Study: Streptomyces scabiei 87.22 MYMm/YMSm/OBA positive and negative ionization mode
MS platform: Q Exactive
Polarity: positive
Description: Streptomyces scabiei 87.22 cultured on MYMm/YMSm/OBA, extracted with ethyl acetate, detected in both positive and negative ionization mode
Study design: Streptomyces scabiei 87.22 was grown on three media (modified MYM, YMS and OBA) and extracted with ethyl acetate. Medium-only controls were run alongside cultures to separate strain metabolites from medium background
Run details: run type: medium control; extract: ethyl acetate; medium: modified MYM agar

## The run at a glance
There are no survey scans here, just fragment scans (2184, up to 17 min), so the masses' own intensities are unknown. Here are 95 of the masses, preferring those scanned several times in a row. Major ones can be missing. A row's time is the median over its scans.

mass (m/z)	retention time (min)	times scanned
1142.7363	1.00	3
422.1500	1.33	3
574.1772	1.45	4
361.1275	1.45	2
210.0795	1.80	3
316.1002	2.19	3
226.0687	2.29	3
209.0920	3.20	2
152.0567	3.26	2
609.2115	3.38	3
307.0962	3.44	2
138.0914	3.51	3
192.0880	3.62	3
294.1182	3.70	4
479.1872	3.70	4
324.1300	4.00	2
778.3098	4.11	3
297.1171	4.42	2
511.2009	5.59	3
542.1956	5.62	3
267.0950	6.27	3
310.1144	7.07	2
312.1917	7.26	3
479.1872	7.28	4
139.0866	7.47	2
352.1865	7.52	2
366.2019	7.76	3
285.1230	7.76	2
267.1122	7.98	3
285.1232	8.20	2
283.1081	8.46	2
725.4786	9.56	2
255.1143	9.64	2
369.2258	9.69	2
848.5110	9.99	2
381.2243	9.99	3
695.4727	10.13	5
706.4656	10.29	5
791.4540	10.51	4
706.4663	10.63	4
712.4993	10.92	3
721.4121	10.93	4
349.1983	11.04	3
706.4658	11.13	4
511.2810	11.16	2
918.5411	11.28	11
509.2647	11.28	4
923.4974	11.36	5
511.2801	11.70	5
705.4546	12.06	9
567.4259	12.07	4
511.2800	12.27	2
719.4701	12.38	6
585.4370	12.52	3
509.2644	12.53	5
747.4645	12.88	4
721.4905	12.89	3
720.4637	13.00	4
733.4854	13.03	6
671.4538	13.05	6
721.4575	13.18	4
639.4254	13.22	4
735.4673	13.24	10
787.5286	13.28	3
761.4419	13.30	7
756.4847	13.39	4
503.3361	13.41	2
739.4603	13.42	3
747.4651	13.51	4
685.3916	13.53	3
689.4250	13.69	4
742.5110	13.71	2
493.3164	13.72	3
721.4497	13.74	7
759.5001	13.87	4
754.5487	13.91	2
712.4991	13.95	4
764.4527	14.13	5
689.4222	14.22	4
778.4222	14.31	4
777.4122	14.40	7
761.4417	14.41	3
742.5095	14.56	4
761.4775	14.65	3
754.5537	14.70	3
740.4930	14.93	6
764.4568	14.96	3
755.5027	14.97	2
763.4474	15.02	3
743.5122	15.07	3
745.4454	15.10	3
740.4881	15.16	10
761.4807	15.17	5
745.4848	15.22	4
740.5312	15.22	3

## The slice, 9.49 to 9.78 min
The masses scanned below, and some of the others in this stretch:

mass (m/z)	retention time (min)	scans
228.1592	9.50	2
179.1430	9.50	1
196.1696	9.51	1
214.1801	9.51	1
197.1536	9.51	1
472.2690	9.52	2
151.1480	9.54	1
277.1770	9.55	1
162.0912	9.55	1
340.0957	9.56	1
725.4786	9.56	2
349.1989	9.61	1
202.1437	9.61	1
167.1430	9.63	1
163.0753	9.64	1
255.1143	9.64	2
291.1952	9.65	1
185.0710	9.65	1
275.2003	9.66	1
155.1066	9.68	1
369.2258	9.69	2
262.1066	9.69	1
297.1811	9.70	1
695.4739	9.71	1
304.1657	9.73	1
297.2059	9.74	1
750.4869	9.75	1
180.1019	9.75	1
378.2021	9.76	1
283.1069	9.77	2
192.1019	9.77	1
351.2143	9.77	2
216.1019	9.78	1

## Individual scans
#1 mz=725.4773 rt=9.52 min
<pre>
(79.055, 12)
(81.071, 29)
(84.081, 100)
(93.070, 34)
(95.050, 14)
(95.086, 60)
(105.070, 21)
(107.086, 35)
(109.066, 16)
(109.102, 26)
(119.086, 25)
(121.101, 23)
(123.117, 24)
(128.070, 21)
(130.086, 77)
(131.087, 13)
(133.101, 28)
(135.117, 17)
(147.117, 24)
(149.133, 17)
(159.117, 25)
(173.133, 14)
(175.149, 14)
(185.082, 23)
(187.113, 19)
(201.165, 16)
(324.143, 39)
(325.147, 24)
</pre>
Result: Fragments with one fitting formula: 130.086 C6H12NO2+, 107.086 C8H11+, 95.086 C7H11+, 93.070 C7H9+, 84.081 C5H10N+. Possible markers: 84.081 (lysine or pipecolate immonium). Formula: undetermined. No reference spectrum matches.

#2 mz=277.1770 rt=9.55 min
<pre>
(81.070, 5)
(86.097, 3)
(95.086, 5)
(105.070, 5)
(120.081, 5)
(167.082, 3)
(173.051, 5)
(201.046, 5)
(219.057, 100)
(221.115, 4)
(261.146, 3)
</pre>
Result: Fragment formulas: 105.070 C8H9+, 95.086 C7H11+, 81.070 C6H9+. Tentative composition C15H26NaO3+. Some main peaks are unassigned, so the spectrum may be mixed.

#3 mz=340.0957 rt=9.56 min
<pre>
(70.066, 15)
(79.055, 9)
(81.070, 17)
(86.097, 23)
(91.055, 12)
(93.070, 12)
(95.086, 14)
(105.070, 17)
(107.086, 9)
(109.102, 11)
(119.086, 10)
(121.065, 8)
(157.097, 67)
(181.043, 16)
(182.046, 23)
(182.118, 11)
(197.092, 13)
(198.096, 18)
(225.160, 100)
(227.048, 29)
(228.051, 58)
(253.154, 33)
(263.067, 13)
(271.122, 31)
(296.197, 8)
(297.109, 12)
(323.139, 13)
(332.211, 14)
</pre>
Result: Fragments with one fitting formula: 157.097 C7H13N2O2+, 105.070 C8H9+, 95.086 C7H11+, 86.097 C5H12N+, 81.070 C6H9+. Possible markers: 86.097 (leucine or isoleucine immonium). Formula: undetermined. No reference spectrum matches.

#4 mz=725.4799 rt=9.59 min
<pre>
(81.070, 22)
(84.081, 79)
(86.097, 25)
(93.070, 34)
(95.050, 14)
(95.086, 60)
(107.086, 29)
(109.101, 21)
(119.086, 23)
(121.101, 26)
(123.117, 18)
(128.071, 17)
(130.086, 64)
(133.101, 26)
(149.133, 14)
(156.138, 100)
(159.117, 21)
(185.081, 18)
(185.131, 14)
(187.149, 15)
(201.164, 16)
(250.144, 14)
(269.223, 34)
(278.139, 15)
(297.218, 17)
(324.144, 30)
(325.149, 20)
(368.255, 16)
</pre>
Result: Fragments with one fitting formula: 156.138 C9H18NO+, 130.086 C6H12NO2+, 95.086 C7H11+, 93.070 C7H9+, 84.081 C5H10N+. Possible markers: 84.081 (lysine or pipecolate immonium). Ranked ion formulas (unconfirmed): C35H69N2O13+, score 0.11. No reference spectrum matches.

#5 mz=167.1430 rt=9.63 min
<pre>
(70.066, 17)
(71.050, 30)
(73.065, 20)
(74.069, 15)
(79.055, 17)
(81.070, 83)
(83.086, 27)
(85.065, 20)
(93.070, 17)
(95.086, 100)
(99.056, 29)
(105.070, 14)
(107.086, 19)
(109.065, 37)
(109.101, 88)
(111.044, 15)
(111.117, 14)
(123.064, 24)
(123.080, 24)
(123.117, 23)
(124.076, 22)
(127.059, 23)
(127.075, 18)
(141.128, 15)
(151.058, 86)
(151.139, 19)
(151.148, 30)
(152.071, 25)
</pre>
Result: Fragments with one fitting formula: 151.148 C11H19+, 109.101 C8H13+, 109.065 C7H9O+, 95.086 C7H11+, 81.070 C6H9+. Formula: undetermined. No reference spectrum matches.

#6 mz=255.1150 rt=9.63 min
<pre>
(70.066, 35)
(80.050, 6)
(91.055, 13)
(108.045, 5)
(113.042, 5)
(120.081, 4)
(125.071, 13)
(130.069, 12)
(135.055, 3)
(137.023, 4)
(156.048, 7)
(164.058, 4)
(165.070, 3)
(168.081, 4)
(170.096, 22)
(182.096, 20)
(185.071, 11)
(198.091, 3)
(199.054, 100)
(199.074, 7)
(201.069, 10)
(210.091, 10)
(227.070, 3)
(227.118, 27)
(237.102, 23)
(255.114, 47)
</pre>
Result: Mass differences fit C4H8 to 199.054. Fragments with one fitting formula: 125.071 C6H9N2O+, 108.045 C6H6NO+, 91.055 C7H7+, 80.050 C5H6N+, 70.066 C4H8N+. Possible markers: 70.066 (proline immonium). Formula: undetermined. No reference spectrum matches.

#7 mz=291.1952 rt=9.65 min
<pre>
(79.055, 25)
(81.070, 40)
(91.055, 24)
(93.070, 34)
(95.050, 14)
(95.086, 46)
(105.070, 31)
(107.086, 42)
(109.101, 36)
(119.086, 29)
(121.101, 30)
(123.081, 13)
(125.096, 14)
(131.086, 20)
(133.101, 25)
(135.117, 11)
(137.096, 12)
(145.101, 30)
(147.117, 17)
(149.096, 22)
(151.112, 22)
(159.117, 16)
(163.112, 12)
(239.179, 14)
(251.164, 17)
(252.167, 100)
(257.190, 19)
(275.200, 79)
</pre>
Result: The ion is C18H27O3+. Confidence 0.99.

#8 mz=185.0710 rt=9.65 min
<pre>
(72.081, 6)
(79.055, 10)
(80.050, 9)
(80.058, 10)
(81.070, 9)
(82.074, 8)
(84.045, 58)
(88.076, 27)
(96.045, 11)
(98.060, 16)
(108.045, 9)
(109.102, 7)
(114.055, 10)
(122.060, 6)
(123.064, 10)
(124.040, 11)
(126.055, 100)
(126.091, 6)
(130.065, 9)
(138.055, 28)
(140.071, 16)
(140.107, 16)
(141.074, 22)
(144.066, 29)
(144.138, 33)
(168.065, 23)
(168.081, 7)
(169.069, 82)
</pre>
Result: Fragments with one fitting formula: 130.065 C9H8N+, 88.076 C4H10NO+, 84.045 C4H6NO+, 81.070 C6H9+, 79.055 C6H7+. Possible markers: 84.045 (glutamate or glutamine fragment). Formula: undetermined. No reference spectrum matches.

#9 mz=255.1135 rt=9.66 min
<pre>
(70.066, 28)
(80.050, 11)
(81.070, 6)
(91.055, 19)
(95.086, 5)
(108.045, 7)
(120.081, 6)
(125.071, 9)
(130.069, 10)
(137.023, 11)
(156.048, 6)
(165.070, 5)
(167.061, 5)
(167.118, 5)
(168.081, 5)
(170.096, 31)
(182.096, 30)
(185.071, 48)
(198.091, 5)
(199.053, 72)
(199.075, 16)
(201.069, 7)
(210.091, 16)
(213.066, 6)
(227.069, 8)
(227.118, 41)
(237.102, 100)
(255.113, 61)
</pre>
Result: Mass differences fit CO to 227.118. Ion C15H15N2O2+, likely [M+H]+ of C15H14N2O2; structure open. Confidence 0.71.

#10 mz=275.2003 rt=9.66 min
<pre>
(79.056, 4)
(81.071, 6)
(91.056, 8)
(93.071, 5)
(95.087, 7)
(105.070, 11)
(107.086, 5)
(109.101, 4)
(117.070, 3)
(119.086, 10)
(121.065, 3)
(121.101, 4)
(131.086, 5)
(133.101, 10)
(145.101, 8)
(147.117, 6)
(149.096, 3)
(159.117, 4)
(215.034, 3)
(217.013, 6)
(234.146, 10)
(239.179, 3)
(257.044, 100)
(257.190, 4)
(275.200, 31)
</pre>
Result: The ion is C18H27O2+. Some main peaks are unassigned, so the spectrum may be mixed.

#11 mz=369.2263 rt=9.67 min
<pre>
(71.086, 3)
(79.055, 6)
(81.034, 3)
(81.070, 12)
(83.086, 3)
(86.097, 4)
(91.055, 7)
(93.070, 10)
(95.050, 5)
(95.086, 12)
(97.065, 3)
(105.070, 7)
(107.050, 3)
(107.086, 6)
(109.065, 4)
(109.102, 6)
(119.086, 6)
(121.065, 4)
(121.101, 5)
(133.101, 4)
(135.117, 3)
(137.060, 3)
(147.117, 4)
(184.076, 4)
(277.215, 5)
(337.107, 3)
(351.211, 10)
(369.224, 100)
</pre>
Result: Fragments with one fitting formula: 105.070 C8H9+, 95.086 C7H11+, 93.070 C7H9+, 91.055 C7H7+, 81.070 C6H9+. Possible markers: 91.055 (benzyl or tropylium). Formula: undetermined. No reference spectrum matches.

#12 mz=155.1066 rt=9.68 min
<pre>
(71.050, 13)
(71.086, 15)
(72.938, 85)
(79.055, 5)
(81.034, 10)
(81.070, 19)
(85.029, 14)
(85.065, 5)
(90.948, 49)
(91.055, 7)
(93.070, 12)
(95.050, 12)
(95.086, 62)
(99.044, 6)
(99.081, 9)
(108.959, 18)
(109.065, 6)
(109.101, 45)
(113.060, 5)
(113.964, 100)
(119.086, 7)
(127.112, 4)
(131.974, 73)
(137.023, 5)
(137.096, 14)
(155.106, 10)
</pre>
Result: Mass differences fit H2O to 137.096, CH2O2 to 109.101, C2H4O2 to 95.086. Ion C9H15O2+, likely [M+H]+ of C9H14O2; structure open. Some main peaks are unassigned, so the spectrum may be mixed.

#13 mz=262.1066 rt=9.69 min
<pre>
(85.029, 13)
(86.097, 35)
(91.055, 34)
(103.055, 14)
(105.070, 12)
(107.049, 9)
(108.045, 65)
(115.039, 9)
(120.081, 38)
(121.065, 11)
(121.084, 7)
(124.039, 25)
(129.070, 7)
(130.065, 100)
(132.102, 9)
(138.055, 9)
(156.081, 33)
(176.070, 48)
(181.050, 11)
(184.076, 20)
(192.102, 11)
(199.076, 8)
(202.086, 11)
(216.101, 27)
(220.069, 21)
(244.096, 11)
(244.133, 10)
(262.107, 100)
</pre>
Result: The ion is C14H16NO4+. Confidence 0.94.

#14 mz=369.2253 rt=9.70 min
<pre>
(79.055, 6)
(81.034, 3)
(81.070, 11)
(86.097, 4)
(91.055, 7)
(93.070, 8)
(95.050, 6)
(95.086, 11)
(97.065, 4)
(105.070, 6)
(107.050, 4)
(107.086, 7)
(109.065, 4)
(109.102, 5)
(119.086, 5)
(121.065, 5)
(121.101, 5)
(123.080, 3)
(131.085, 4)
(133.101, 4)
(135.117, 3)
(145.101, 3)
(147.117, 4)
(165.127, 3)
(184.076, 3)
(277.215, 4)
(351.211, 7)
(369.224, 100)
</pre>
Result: Fragments with one fitting formula: 107.086 C8H11+, 95.086 C7H11+, 93.070 C7H9+, 91.055 C7H7+, 81.070 C6H9+. Possible markers: 91.055 (benzyl or tropylium). Formula: undetermined. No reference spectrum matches.

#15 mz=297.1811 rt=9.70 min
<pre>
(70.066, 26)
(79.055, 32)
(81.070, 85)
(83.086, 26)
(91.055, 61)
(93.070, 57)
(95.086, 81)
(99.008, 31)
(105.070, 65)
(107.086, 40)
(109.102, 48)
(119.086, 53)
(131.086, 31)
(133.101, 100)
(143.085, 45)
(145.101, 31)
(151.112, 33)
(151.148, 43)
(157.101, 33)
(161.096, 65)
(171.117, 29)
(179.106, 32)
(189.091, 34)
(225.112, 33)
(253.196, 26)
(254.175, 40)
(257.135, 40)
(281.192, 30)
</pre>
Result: Mass differences fit HNCO to 254.175. Tentative composition C15H25N2O4+. This spectrum alone may not be enough to confirm it. Confidence 0.54.

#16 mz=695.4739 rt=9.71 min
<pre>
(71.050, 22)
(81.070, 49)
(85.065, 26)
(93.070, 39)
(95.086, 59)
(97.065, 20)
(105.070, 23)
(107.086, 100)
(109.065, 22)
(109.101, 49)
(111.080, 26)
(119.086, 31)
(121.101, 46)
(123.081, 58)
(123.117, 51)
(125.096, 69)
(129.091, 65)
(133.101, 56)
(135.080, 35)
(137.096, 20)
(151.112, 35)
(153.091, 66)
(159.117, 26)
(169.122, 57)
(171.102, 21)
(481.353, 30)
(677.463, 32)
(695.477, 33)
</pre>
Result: Assigned product ions: 153.091 C9H13O2+, 129.091 C7H13O2+, 125.096 C8H13O+, 107.086 C8H11+. Tentative composition C39H67O10+. Confidence 0.79.
Chance of each structure for C39H66O10 [M+H]+:
CC1CC(C)C(O)(CO)OC1C1CC(C)C(C2(C)CCC(C3(C)CC(C)C4(OC(CC5CCC(C)C(C(C)C(=O)O)O5)CCC4C)O3)O2)O1: 0.09
COC1CC(CC2CCC(C)C(C(C)C(=O)O)O2)OC2(OC(C)(C3CCC(C)(C4OC(C5OC(O)C(C)CC5C)CC4C)O3)CC2C)C1C: 0.05
CC(=CC(C)C(=O)O)CCC(O)CC1CC(O)C(C)C2(O1)OC(C)(C1CCC(C)(C3OC(C4OC(CO)C(C)CC4C)CC3C)O1)CC2C: 0.04
not listed: 0.82

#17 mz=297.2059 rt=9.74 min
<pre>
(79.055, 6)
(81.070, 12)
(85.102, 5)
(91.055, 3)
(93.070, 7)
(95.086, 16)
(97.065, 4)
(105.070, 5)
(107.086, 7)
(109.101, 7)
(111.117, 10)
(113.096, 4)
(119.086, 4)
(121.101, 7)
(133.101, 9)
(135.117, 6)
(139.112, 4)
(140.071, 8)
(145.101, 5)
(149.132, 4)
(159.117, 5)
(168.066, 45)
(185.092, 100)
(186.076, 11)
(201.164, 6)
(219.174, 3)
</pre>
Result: Tentative composition C17H29O4+. This spectrum alone may not be enough to confirm it. Some main peaks are unassigned, so the spectrum may be mixed.

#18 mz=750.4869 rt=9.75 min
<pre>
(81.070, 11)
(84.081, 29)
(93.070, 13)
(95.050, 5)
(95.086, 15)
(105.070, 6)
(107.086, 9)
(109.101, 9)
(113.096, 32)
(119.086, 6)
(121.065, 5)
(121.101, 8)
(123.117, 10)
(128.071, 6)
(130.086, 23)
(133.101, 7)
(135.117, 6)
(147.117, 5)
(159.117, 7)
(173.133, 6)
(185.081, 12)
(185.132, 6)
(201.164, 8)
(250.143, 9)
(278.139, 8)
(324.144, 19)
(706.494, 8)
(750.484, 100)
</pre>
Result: Fragments with one fitting formula: 130.086 C6H12NO2+, 113.096 C7H13O+, 95.086 C7H11+, 93.070 C7H9+, 84.081 C5H10N+. Possible markers: 84.081 (lysine or pipecolate immonium). Ranked ion formulas (unconfirmed): C45H69NO6P+, score 0.17. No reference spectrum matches.

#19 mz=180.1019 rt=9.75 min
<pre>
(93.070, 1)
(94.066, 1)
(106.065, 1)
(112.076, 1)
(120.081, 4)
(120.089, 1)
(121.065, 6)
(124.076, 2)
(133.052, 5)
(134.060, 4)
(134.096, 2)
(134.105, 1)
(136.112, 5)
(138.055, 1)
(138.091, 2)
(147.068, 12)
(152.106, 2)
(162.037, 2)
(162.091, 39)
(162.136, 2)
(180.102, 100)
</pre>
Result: Peaks explained: 162.091 C10H12NO+, 136.112 C9H14N+, 121.065 C8H9O+. The ion is C10H14NO2+. Confidence 1.00.

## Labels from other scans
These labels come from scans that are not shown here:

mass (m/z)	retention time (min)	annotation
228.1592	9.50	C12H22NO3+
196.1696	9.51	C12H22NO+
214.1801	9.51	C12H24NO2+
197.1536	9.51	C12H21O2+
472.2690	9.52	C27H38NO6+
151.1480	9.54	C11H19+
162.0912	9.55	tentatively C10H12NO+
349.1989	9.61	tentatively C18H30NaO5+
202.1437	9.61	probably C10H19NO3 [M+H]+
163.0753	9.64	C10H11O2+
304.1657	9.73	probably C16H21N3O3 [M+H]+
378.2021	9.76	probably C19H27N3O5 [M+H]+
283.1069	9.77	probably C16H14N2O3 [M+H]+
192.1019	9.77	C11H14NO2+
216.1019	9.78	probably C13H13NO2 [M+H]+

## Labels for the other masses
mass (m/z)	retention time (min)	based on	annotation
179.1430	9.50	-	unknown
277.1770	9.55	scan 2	tentatively C15H26NaO3+ (the spectrum may be mixed)
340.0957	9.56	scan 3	unknown
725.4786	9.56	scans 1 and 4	unknown
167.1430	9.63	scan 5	unknown
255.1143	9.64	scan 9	probably C15H14N2O2 [M+H]+
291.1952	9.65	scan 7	C18H27O3+
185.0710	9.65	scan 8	unknown
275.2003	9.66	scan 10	probably C18H27O2+ (the spectrum may be mixed)
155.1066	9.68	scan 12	probably C9H14O2 [M+H]+ (the spectrum may be mixed)
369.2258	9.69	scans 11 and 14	unknown
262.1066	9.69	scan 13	C14H16NO4+
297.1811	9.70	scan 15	tentatively C15H25N2O4+
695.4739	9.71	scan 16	tentatively C39H67O10+
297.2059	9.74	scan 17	tentatively C17H29O4+ (the spectrum may be mixed)
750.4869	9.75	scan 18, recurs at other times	unknown (perhaps background, or a peak's tail)
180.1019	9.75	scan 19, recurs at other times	C10H14NO2+ (perhaps background, or a peak's tail)
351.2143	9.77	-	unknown